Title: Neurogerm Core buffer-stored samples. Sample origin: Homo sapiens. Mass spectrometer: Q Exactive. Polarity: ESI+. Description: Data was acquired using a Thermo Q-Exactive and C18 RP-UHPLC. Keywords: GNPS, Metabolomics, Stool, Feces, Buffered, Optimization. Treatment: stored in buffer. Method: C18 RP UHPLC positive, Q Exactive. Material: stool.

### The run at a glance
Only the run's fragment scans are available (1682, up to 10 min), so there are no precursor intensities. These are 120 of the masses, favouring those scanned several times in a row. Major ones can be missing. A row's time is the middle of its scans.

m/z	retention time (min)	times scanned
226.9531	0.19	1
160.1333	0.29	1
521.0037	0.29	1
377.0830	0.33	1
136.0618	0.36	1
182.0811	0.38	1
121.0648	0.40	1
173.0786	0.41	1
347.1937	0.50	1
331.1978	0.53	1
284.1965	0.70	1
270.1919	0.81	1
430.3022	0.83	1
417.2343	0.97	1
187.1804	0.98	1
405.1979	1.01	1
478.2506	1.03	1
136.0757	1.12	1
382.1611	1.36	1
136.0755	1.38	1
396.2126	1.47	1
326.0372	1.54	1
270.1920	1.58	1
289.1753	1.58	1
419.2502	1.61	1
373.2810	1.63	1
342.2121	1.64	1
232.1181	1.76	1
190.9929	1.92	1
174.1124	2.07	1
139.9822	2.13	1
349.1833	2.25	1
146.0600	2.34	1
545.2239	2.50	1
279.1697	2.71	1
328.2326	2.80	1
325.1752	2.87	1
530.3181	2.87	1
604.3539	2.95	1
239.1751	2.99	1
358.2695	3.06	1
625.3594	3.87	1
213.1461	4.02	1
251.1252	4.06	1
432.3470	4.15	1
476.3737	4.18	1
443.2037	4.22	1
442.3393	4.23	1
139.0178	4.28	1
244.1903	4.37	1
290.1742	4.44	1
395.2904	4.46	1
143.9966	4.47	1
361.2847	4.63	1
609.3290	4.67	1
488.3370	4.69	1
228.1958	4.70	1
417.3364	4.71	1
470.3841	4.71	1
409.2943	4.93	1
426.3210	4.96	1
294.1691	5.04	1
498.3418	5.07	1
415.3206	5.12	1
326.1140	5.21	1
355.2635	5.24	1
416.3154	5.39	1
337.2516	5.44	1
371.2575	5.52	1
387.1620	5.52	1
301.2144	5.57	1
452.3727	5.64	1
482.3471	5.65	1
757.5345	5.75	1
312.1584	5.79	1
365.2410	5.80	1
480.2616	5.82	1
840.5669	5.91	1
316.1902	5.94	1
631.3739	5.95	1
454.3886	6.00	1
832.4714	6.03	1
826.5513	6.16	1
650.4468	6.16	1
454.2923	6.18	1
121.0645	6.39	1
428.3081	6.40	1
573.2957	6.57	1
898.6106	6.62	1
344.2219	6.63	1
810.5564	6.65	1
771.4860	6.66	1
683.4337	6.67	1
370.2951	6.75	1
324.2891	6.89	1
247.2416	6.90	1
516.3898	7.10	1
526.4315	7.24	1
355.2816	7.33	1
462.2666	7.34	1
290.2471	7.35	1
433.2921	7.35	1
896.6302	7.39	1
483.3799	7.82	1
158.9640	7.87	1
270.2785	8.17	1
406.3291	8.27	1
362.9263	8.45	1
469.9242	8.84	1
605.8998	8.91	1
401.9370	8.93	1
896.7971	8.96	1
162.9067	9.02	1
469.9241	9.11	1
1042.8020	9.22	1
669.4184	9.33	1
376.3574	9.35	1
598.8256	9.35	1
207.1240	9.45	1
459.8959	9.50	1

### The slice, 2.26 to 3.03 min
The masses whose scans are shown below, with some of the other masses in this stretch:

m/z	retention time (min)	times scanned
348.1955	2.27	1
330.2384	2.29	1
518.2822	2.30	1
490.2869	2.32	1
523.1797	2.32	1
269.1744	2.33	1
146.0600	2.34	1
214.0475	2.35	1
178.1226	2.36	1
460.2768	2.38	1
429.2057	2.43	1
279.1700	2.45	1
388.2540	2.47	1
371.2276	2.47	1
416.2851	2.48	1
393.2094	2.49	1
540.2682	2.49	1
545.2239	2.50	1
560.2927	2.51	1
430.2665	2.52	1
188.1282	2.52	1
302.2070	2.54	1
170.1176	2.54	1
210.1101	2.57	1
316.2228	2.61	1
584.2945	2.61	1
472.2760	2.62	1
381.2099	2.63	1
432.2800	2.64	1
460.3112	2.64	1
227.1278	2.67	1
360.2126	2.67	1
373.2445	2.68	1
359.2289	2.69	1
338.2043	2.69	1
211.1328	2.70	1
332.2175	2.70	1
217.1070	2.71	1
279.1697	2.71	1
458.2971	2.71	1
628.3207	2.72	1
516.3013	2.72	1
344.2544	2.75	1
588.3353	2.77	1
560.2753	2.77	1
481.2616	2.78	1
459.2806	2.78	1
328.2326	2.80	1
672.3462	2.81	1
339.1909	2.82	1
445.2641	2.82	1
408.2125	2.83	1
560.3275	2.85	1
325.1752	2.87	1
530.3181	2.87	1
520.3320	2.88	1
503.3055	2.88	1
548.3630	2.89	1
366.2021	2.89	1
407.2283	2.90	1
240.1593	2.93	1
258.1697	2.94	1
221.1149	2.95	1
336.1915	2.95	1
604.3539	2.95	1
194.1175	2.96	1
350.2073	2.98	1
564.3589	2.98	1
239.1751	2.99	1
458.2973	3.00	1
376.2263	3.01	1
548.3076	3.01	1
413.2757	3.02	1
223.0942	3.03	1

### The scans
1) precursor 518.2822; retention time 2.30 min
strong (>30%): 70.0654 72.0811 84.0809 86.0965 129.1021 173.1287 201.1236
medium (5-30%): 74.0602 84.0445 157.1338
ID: Tentative composition C22H40N5O9+. This spectrum alone may not be enough to confirm it.
Annotated peaks:
  70.0654 = C4H8N+
  72.0811 = C4H10N+
  74.0602 = C3H8NO+
  84.0445 = C4H6NO+
  84.0809 = C5H10N+
  86.0965 = C5H12N+
  129.1021 = C6H13N2O+
  157.1338 = C8H17N2O+
  173.1287 = C8H17N2O2+
  201.1236 = C9H17N2O3+

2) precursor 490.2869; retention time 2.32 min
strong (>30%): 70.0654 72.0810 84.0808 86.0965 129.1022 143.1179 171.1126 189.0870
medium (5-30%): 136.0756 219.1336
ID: Tentative composition C21H40N5O8+.
Annotated peaks:
  70.0654 = C4H8N+
  72.0810 = C4H10N+
  84.0808 = C5H10N+
  86.0965 = C5H12N+
  129.1022 = C6H13N2O+
  136.0756 = C8H10NO+
  143.1179 = C7H15N2O+
  171.1126 = C8H15N2O2+
  189.0870 = C7H13N2O4+
  219.1336 = C9H19N2O4+

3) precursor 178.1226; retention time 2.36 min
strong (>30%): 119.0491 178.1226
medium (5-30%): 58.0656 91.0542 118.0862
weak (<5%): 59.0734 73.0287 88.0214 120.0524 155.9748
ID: Composition C11H16NO+; not identified further. Likely class: Benzene and substituted derivatives.
Annotated peaks:
  58.0656 = C3H8N+
  91.0542 = C7H7+
  119.0491 = C8H7O+
  178.1226 = C11H16NO+ (precursor)
Ranked candidates for C11H16NO [M]+:
  (3-formylphenyl)methyl-trimethylazanium, C[N+](C)(C)Cc1cccc(C=O)c1 34%
  (2-formylphenyl)methyl-trimethylazanium, C[N+](C)(C)Cc1ccccc1C=O 27%
  trimethyl(phenacyl)azanium, C[N+](C)(C)CC(=O)c1ccccc1 16%
  (4-formylphenyl)methyl-trimethylazanium, C[N+](C)(C)Cc1ccc(C=O)cc1 4%
  something else 19%

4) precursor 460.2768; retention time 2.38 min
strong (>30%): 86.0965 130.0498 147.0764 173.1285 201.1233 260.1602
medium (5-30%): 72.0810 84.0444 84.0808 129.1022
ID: C20H38N5O7+; most likely C20H37N5O7 as [M+H]+. No structure assigned.
Annotated peaks:
  72.0810 = C4H10N+
  84.0444 = C4H6NO+
  84.0808 = C5H10N+
  86.0965 = C5H12N+
  129.1022 = C6H13N2O+
  130.0498 = C5H8NO3+
  147.0764 = C5H11N2O3+
  173.1285 = C8H17N2O2+
  201.1233 = C9H17N2O3+
  260.1602 = C11H22N3O4+

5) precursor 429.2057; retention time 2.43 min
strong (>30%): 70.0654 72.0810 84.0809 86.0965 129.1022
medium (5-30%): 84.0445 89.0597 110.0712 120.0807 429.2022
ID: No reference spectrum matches. No confident formula. Low-mass fragments fit 129.1022 C6H13N2O+, 120.0807 C8H10N+, 110.0712 C5H8N3+, 89.0597 C4H9O2+, 86.0965 C5H12N+, 84.0809 C5H10N+, 84.0445 C4H6NO+, 72.0810 C4H10N+, 70.0654 C4H8N+. Commonly read as 86.0965 (leucine or isoleucine immonium), 84.0809 (lysine or pipecolate immonium), 84.0445 (glutamate or glutamine fragment), though other structures fit.

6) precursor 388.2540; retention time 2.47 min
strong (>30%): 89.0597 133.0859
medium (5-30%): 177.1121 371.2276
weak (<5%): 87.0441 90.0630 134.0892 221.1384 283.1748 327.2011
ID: Octaethylene glycol, OCCOCCOCCOCCOCCOCCOCCOCCO; C16H34O9, [M+NH4]+. No standard was run. Likely class: Organooxygen compounds.
Annotated peaks:
  89.0597 = C4H9O2+ from *CCOCCO
  133.0859 = C6H13O3+ from *CCOCCOCCO
  177.1121 = C8H17O4+ from *CCOCCOCCOCCO
  371.2276 = C16H35O9+
Ranked candidates for C16H34O9 [M+NH4]+:
  Octaethylene glycol, OCCOCCOCCOCCOCCOCCOCCOCCO 90%
  something else 10%

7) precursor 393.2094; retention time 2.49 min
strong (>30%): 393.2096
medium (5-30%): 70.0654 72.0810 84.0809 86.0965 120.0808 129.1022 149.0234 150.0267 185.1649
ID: Elutes with scan 6, and the two masses fit one molecule, C16H34O9, as [M+NH4]+ there and [M+Na]+ here. From this scan alone: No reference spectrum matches. No confident formula. Low-mass fragments fit 129.1022 C6H13N2O+, 120.0808 C8H10N+, 86.0965 C5H12N+, 84.0809 C5H10N+, 72.0810 C4H10N+, 70.0654 C4H8N+. Commonly read as 120.0808 (phenylalanine immonium), 86.0965 (leucine or isoleucine immonium), 84.0809 (lysine or pipecolate immonium), though other structures fit.

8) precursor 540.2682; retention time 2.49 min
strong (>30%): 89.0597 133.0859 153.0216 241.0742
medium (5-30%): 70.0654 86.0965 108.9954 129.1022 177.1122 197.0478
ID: Level 4: C23H38N7O6P | [M+H]+.
Annotated peaks:
  70.0654 = C4H8N+
  86.0965 = C5H12N+
  129.1022 = C6H13N2O+
  241.0742 = C10H14N2O3P+

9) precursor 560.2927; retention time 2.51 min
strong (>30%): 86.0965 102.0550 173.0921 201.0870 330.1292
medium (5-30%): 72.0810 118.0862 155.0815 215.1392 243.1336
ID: C24H42N5O10+; most likely C24H41N5O10 as [M+H]+. No structure assigned.
Annotated peaks:
  72.0810 = C4H10N+
  86.0965 = C5H12N+
  102.0550 = C4H8NO2+
  118.0862 = C5H12NO2+
  155.0815 = C7H11N2O2+
  173.0921 = C7H13N2O3+
  201.0870 = C8H13N2O4+
  215.1392 = C10H19N2O3+
  243.1336 = C11H19N2O4+
  330.1292 = C13H20N3O7+

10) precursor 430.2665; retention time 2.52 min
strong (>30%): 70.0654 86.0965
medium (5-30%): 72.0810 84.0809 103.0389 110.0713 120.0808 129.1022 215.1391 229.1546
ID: Tentative composition C18H40NO10+. This scan alone may not settle the call.
Annotated peaks:
  103.0389 = C4H7O3+

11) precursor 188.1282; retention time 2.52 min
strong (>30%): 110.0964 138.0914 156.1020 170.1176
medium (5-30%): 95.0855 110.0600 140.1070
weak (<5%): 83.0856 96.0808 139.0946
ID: C9H18NO3+; most likely C9H17NO3 as [M+H]+. No structure assigned.
Annotated peaks:
  83.0856 = C6H11+
  95.0855 = C7H11+
  96.0808 = C6H10N+
  110.0600 = C6H8NO+
  110.0964 = C7H12N+
  138.0914 = C8H12NO+
  140.1070 = C8H14NO+
  156.1020 = C8H14NO2+
  170.1176 = C9H16NO2+

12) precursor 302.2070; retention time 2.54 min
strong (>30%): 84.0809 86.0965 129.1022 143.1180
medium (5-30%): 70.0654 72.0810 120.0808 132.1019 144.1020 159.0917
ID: C14H28N3O4+; most likely C14H27N3O4 as [M+H]+. No structure assigned.
Annotated peaks:
  70.0654 = C4H8N+
  72.0810 = C4H10N+
  84.0809 = C5H10N+
  86.0965 = C5H12N+
  120.0808 = C8H10N+
  129.1022 = C6H13N2O+
  132.1019 = C6H14NO2+
  143.1180 = C7H15N2O+
  144.1020 = C7H14NO2+
  159.0917 = C10H11N2+

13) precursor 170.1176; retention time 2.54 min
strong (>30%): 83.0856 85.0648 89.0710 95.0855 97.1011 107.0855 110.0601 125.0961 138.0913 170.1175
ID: Appears at about the same time as scan 11, and together they fit one molecule, C9H17NO3, as [M+H]+ there and [M+H-H2O]+ here. So this ion is probably C9H16NO2+.
Annotated peaks:
  83.0856 = C6H11+
  85.0648 = C5H9O+
  95.0855 = C7H11+
  97.1011 = C7H13+
  107.0855 = C8H11+
  110.0601 = C6H8NO+
  125.0961 = C8H13O+
  138.0913 = C8H12NO+
  170.1175 = C9H16NO2+ (precursor)

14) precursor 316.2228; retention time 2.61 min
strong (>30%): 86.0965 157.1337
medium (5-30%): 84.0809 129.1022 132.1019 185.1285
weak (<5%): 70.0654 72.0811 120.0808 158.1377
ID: C15H30N3O4+; most likely C15H29N3O4 as [M+H]+. No structure assigned.
Annotated peaks:
  70.0654 = C4H8N+
  84.0809 = C5H10N+
  86.0965 = C5H12N+
  129.1022 = C6H13N2O+
  132.1019 = C6H14NO2+
  157.1337 = C8H17N2O+
  185.1285 = C9H17N2O2+
Ranked candidates for C15H29N3O4 [M+H]+:
  Ala-Ile-Ile, CCC(C)C(NC(=O)C(NC(=O)C(C)N)C(C)CC)C(=O)O 8%
  Ala-Ile-Leu, CCC(C)C(NC(=O)C(C)N)C(=O)NC(CC(C)C)C(=O)O 6%
  Ala-Leu-Ile, CCC(C)C(NC(=O)C(CC(C)C)NC(=O)C(C)N)C(=O)O 5%
  Ala-Leu-Leu, CC(C)CC(NC(=O)C(CC(C)C)NC(=O)C(C)N)C(=O)O 3%
  something else 78%

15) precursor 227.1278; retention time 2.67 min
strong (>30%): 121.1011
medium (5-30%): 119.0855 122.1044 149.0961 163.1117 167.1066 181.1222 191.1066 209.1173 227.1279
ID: C12H19O4+; most likely C12H18O4 as [M+H]+. No structure assigned.
Annotated peaks:
  119.0855 = C9H11+
  121.1011 = C9H13+
  149.0961 = C10H13O+
  163.1117 = C11H15O+
  167.1066 = C10H15O2+
  181.1222 = C11H17O2+
  191.1066 = C12H15O2+
  209.1173 = C12H17O3+
  227.1279 = C12H19O4+ (precursor)
Ranked candidates for C12H18O4 [M+H]+:
  12-hydroxyjasmonic acid, O=C(O)CC1CCC(=O)C1CC=CCCO 15%
  5-[4-(5-oxooxolan-2-yl)butyl]oxolan-2-one, O=C1CCC(CCCCC2CCC(=O)O2)O1 14%
  something else 71%

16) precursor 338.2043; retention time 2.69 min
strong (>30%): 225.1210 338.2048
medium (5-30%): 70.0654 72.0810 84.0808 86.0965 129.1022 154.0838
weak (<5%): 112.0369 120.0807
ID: Elutes with scan 14, and the two masses fit one molecule, C15H29N3O4, as [M+H]+ there and [M+Na]+ here. So this ion is probably C15H29N3NaO4+.
Annotated peaks:
  70.0654 = C4H8N+
  72.0810 = C4H10N+
  84.0808 = C5H10N+
  86.0965 = C5H12N+
  112.0369 = C3H7NNaO2+
  120.0807 = C8H10N+
  129.1022 = C6H13N2O+
  154.0838 = C6H13NNaO2+
  225.1210 = C9H18N2NaO3+
  338.2048 = C15H29N3NaO4+ (precursor)

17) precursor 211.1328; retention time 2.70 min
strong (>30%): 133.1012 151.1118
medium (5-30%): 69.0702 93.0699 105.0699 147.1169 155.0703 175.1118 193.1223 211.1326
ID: [M+H]+ of Jasmonic acid (C12H18O3); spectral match. CCC=CCC1C(=O)CCC1CC(=O)O. Class: Fatty Acyls.
Annotated peaks:
  69.0702 = C5H9+ from *CC=CCC
  93.0699 = C7H9+
  105.0699 = C8H9+
  133.1012 = C10H13+
  147.1169 = C11H15+
  151.1118 = C10H15O+ from *C1CCC(=O)C1CC=CCC
  155.0703 = C8H11O3+ from *CC1C(=O)CCC1CC(=O)O
  175.1118 = C12H15O+
  193.1223 = C12H17O2+
  211.1326 = C12H19O3+ (precursor)

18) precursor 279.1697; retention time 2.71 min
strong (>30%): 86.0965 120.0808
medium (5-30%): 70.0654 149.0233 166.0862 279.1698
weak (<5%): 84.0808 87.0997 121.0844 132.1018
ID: C15H22N2O3, seen as [M+H]+. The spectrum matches H-Leu-Phe-OH, C(Cc1ccccc1)(NC(=O)C(N)CC(C)C)C(=O)O (MSI level 2). Stereochemistry is not determined.
Annotated peaks:
  70.0654 = C4H8N+
  84.0808 = C5H10N+
  86.0965 = C5H12N+
  120.0808 = C8H10N+
  132.1018 = C6H14NO2+
  149.0233 = C8H5O3+
  166.0862 = C9H12NO2+
  279.1698 = C15H23N2O3+ (precursor)

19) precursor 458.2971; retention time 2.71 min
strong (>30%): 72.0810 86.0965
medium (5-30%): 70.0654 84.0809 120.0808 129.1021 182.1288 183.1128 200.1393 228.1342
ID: C21H40N5O6+; most likely C21H39N5O6 as [M+H]+. No structure assigned.
Annotated peaks:
  70.0654 = C4H8N+
  72.0810 = C4H10N+
  84.0809 = C5H10N+
  86.0965 = C5H12N+
  120.0808 = C8H10N+
  129.1021 = C6H13N2O+
  182.1288 = C9H16N3O+
  183.1128 = C9H15N2O2+
  200.1393 = C9H18N3O2+
  228.1342 = C10H18N3O3+

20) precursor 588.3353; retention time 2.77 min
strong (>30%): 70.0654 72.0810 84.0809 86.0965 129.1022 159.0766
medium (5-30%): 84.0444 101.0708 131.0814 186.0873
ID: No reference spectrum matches. No confident formula. Low-mass fragments fit 159.0766 C6H11N2O3+, 131.0814 C5H11N2O2+, 129.1022 C6H13N2O+, 101.0708 C4H9N2O+, 86.0965 C5H12N+, 84.0809 C5H10N+, 84.0444 C4H6NO+, 72.0810 C4H10N+, 70.0654 C4H8N+. Commonly read as 86.0965 (leucine or isoleucine immonium), 84.0809 (lysine or pipecolate immonium), 84.0444 (glutamate or glutamine fragment), though other structures fit.

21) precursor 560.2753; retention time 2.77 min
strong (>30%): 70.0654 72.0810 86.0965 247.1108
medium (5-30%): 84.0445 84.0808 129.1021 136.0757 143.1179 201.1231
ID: C24H42N5O8S+; most likely C24H41N5O8S as [M+H]+. No structure assigned.
Annotated peaks:
  70.0654 = C4H8N+
  72.0810 = C4H10N+
  84.0445 = C4H6NO+
  84.0808 = C5H10N+
  86.0965 = C5H12N+
  129.1021 = C6H13N2O+
  136.0757 = C8H10NO+
  143.1179 = C7H15N2O+
  201.1231 = C9H17N2O3+

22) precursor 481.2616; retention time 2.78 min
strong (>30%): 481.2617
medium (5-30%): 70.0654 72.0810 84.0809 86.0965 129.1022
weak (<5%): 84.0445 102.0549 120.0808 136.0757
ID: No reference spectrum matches. No confident formula. Low-mass fragments fit 136.0757 C8H10NO+, 129.1022 C6H13N2O+, 120.0808 C8H10N+, 102.0549 C4H8NO2+, 86.0965 C5H12N+, 84.0809 C5H10N+, 84.0445 C4H6NO+, 72.0810 C4H10N+, 70.0654 C4H8N+. Commonly read as 136.0757 (tyrosine immonium), 120.0808 (phenylalanine immonium), 86.0965 (leucine or isoleucine immonium), though other structures fit.

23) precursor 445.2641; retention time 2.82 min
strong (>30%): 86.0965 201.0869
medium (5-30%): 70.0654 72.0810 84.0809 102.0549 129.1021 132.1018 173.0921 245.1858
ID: C20H37N4O7+; most likely C20H36N4O7 as [M+H]+. No structure assigned. Likely class: Polypeptides.
Annotated peaks:
  70.0654 = C4H8N+
  72.0810 = C4H10N+
  84.0809 = C5H10N+
  86.0965 = C5H12N+
  102.0549 = C4H8NO2+
  129.1021 = C6H13N2O+
  132.1018 = C6H14NO2+
  173.0921 = C7H13N2O3+
  201.0869 = C8H13N2O4+
  245.1858 = C12H25N2O3+

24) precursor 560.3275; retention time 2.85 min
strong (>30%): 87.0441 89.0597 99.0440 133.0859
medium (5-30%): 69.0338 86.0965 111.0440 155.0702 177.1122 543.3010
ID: Composition C24H50NO13+; not identified further.
Annotated peaks:
  69.0338 = C4H5O+
  87.0441 = C4H7O2+
  89.0597 = C4H9O2+
  99.0440 = C5H7O2+
  111.0440 = C6H7O2+
  133.0859 = C6H13O3+
  155.0702 = C8H11O3+
  177.1122 = C8H17O4+
  543.3010 = C24H47O13+

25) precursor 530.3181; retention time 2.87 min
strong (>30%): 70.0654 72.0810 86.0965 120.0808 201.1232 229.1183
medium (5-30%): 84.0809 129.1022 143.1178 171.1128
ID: C24H44N5O8+; most likely C24H43N5O8 as [M+H]+. No structure assigned. Likely class: Carboxylic acids and derivatives. This scan alone may not settle the call.
Annotated peaks:
  70.0654 = C4H8N+
  72.0810 = C4H10N+
  84.0809 = C5H10N+
  86.0965 = C5H12N+
  120.0808 = C8H10N+
  129.1022 = C6H13N2O+
  143.1178 = C7H15N2O+
  171.1128 = C8H15N2O2+
  201.1232 = C9H17N2O3+
  229.1183 = C10H17N2O4+

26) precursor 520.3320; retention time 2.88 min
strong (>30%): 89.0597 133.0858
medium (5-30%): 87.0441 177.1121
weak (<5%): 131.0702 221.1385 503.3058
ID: Level 2: undecaethylene glycol | C22H46O12 | [M+NH4]+ | OCCOCCOCCOCCOCCOCCOCCOCCOCCOCCOCCO. (Organooxygen compounds).
Annotated peaks:
  87.0441 = C4H7O2+
  89.0597 = C4H9O2+ from *CCOCCO
  131.0702 = C6H11O3+
  133.0858 = C6H13O3+ from *CCOCCOCCO
  177.1121 = C8H17O4+ from *CCOCCOCCOCCO
  221.1385 = C10H21O5+ from *CCOCCOCCOCCOCCO
  503.3058 = C22H47O12+

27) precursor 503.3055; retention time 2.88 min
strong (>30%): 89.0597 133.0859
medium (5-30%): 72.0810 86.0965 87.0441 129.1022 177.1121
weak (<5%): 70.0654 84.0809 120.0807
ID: Elutes with scan 26, and the two masses fit one molecule, C22H46O12, as [M+NH4]+ there and [M+H]+ here. Neutral formula C22H46O12 ([M+H]+); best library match undecaethylene glycol, SMILES C(COCCOCCOCCOCCOCCOCCOCCO)OCCOCCOCCO. Stereochemistry is not determined. Compound class: Organic oxygen compounds / Organooxygen compounds.
Annotated peaks:
  87.0441 = C4H7O2+
  89.0597 = C4H9O2+ from *CCOCCO
  133.0859 = C6H13O3+ from *CCOCCOCCO
  177.1121 = C8H17O4+ from *CCOCCOCCOCCO

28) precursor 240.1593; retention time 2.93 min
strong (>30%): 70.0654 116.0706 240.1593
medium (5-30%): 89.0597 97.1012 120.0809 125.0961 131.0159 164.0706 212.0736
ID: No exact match. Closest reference: 3-hydroxylauroyl proline, CCCCCCCCCC(O)CC(=O)N1CCCC1C(=O)O ([M+H-H2O]+ 296.2220), shifted by -56.0626 (-C4H8). That gives C13H22NO3+. The link is tentative.
Annotated peaks:
  70.0654 = C4H8N+
  97.1012 = C7H13+
  116.0706 = C5H10NO2+
  125.0961 = C8H13O+
  240.1593 = C13H22NO3+ (precursor)

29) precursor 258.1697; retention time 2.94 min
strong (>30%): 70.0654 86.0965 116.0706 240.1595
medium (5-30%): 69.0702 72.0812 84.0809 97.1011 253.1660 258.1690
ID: C13H24NO4+; most likely C13H23NO4 as [M+H]+. No structure assigned. Likely class: Carboxylic acids and derivatives.
Annotated peaks:
  69.0702 = C5H9+
  70.0654 = C4H8N+
  72.0812 = C4H10N+
  84.0809 = C5H10N+
  86.0965 = C5H12N+
  97.1011 = C7H13+
  116.0706 = C5H10NO2+
  240.1595 = C13H22NO3+
  258.1690 = C13H24NO4+ (precursor)
Ranked candidates for C13H23NO4 [M+H]+:
  CCCCCC(O)CC(=O)N1CCCC1C(=O)O (in silico) 15%
  something else 85%

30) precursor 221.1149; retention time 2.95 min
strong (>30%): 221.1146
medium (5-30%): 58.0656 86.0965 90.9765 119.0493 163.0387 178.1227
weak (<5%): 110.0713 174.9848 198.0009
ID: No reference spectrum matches. No confident formula. Low-mass fragments fit 110.0713 C5H8N3+, 86.0965 C5H12N+, 58.0656 C3H8N+. Commonly read as 110.0713 (histidine immonium), 86.0965 (leucine or isoleucine immonium), though other structures fit.

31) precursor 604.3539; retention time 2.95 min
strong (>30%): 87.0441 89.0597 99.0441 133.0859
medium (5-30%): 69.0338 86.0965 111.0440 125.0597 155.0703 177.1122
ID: C26H54NO14+; most likely C26H50O14 as [M+NH4]+. No structure assigned.
Annotated peaks:
  69.0338 = C4H5O+
  87.0441 = C4H7O2+
  89.0597 = C4H9O2+
  99.0441 = C5H7O2+
  111.0440 = C6H7O2+
  125.0597 = C7H9O2+
  133.0859 = C6H13O3+
  155.0703 = C8H11O3+
  177.1122 = C8H17O4+

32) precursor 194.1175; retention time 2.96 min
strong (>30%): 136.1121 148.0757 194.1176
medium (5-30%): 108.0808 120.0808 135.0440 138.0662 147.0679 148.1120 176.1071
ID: Composition C11H16NO2+; not identified further. Likely class: Benzene and substituted derivatives.
Annotated peaks:
  108.0808 = C7H10N+
  120.0808 = C8H10N+
  135.0440 = C8H7O2+
  136.1121 = C9H14N+
  147.0679 = C9H9NO+•
  148.0757 = C9H10NO+
  148.1120 = C10H14N+
  176.1071 = C11H14NO+
  194.1176 = C11H16NO2+ (precursor)

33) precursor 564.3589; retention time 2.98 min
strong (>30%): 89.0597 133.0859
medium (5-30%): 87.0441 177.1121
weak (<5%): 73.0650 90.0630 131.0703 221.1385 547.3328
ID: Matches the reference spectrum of dodecaethylene glycol. Formula C24H50O13, ion [M+NH4]+, structure OCCOCCOCCOCCOCCOCCOCCOCCOCCOCCOCCOCCO.
Annotated peaks:
  73.0650 = C4H9O+
  87.0441 = C4H7O2+
  89.0597 = C4H9O2+ from *CCOCCO
  131.0703 = C6H11O3+
  133.0859 = C6H13O3+ from *CCOCCOCCO
  177.1121 = C8H17O4+ from *CCOCCOCCOCCO
  221.1385 = C10H21O5+ from *CCOCCOCCOCCOCCO
  547.3328 = C24H51O13+

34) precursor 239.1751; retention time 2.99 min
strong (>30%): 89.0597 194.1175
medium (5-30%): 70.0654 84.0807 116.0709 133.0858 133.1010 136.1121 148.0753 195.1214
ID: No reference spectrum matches. Tentative formulas, best first: C13H23N2O2+, score 0.35. Precursor loses C2H7N to 194.1175. Low-mass fragments fit 136.1121 C9H14N+, 133.1010 C10H13+, 116.0709 C5H10NO2+, 89.0597 C4H9O2+, 84.0807 C5H10N+, 70.0654 C4H8N+. Commonly read as 89.0597 (polyethylene glycol unit), though other structures fit.

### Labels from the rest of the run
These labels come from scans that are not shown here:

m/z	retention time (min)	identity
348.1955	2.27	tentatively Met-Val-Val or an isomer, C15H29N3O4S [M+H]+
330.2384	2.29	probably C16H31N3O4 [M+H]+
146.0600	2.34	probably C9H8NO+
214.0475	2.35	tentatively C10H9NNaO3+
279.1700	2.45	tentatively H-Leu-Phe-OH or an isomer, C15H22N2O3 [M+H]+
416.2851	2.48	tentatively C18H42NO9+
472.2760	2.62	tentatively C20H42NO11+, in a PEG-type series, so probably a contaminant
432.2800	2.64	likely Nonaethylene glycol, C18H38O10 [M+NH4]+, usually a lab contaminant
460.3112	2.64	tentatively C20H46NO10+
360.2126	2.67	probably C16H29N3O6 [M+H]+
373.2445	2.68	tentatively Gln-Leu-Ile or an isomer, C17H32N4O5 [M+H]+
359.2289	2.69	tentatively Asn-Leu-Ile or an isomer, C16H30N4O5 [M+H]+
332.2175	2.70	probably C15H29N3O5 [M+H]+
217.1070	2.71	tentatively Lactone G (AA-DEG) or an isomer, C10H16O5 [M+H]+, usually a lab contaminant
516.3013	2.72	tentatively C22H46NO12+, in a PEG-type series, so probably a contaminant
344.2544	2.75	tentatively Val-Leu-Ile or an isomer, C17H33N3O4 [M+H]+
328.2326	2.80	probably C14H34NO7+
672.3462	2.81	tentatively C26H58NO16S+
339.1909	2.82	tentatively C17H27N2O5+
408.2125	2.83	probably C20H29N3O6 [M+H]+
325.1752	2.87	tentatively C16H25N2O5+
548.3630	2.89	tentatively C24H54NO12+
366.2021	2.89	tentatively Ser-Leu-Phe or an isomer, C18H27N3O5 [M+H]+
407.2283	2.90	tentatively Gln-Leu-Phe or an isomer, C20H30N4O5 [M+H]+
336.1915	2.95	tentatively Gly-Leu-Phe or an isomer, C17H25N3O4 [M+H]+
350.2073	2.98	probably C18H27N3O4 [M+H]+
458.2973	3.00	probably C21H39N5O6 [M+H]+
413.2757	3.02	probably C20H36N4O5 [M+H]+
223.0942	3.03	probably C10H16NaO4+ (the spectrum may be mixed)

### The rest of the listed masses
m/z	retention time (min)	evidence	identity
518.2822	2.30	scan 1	tentatively C22H40N5O9+
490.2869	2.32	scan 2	tentatively C21H40N5O8+
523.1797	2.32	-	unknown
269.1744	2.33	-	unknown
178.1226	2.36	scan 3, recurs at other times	C11H16NO+ (perhaps background, or a peak's tail)
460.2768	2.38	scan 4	probably C20H37N5O7 [M+H]+
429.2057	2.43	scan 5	unknown
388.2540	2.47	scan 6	Octaethylene glycol, C16H34O9 [M+NH4]+, usually a lab contaminant
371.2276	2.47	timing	probably [M+H]+ of the molecule that gives 388.2540 (Octaethylene glycol), usually a lab contaminant
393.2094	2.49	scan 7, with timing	probably [M+Na]+ of the molecule that gives 388.2540 (Octaethylene glycol), usually a lab contaminant
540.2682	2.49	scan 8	probably C23H38N7O6P [M+H]+
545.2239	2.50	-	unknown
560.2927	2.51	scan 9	probably C24H41N5O10 [M+H]+
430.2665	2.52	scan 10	tentatively C18H40NO10+
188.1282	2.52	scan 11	probably C9H17NO3 [M+H]+
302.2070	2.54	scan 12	probably C14H27N3O4 [M+H]+
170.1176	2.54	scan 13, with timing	probably [M+H-H2O]+ of the molecule that gives 188.1282 (C9H17NO3)
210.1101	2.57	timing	probably [M+Na]+ of the molecule that gives 188.1282 (C9H17NO3)
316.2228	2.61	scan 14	probably C15H29N3O4 [M+H]+
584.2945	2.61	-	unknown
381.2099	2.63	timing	probably [M+Na]+ of the molecule that gives 359.2289 (tentatively Asn-Leu-Ile or an isomer)
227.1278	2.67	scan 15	probably C12H18O4 [M+H]+
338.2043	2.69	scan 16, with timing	probably [M+Na]+ of the molecule that gives 316.2228 (C15H29N3O4)
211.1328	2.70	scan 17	putatively Jasmonic acid, C12H18O3 [M+H]+
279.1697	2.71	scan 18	putatively H-Leu-Phe-OH or an isomer, C15H22N2O3 [M+H]+
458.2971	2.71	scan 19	probably C21H39N5O6 [M+H]+
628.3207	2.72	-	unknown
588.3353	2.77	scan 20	unknown
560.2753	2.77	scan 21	probably C24H41N5O8S [M+H]+
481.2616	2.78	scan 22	unknown
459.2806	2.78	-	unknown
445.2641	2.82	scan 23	probably C20H36N4O7 [M+H]+
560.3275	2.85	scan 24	C24H50NO13+, in a PEG-type series, so probably a contaminant
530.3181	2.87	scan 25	probably C24H43N5O8 [M+H]+
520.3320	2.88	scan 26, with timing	probably [M+NH4]+ of the molecule that gives 503.3055 (putatively undecaethylene glycol), usually a lab contaminant
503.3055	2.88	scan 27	putatively undecaethylene glycol, C22H46O12 [M+H]+, usually a lab contaminant
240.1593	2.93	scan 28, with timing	probably [M+H-H2O]+ of the molecule that gives 258.1697 (C13H23NO4)
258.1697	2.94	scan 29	probably C13H23NO4 [M+H]+
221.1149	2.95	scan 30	unknown
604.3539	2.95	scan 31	probably C26H50O14 [M+NH4]+, in a PEG-type series, so probably a contaminant
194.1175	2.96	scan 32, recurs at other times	C11H16NO2+ (perhaps background, or a peak's tail)
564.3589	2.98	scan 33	putatively dodecaethylene glycol, C24H50O13 [M+NH4]+, usually a lab contaminant
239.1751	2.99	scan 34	unknown
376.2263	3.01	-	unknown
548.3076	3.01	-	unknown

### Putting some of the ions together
- At 2.47 min, 3 masses probably come from one molecule, Octaethylene glycol (C16H34O9), usually a lab contaminant: 388.2540 [M+NH4]+, 371.2276 [M+H]+ and 393.2094 [M+Na]+.
- At 2.52 min, 3 masses probably come from one molecule, C9H17NO3: 188.1282 [M+H]+, 210.1101 [M+Na]+ and 170.1176 [M+H-H2O]+.
- At 2.61 min, 2 masses probably come from one molecule, C15H29N3O4: 316.2228 [M+H]+ and 338.2043 [M+Na]+.
- At 2.69 min, 2 masses probably come from one molecule, tentatively Asn-Leu-Ile or an isomer (C16H30N4O5): 359.2289 [M+H]+ and 381.2099 [M+Na]+.
- At 2.88 min, 2 masses probably come from one molecule, putatively undecaethylene glycol (C22H46O12), usually a lab contaminant: 503.3055 [M+H]+ and 520.3320 [M+NH4]+.
- At 2.94 min, 2 masses probably come from one molecule, C13H23NO4: 258.1697 [M+H]+ and 240.1593 [M+H-H2O]+.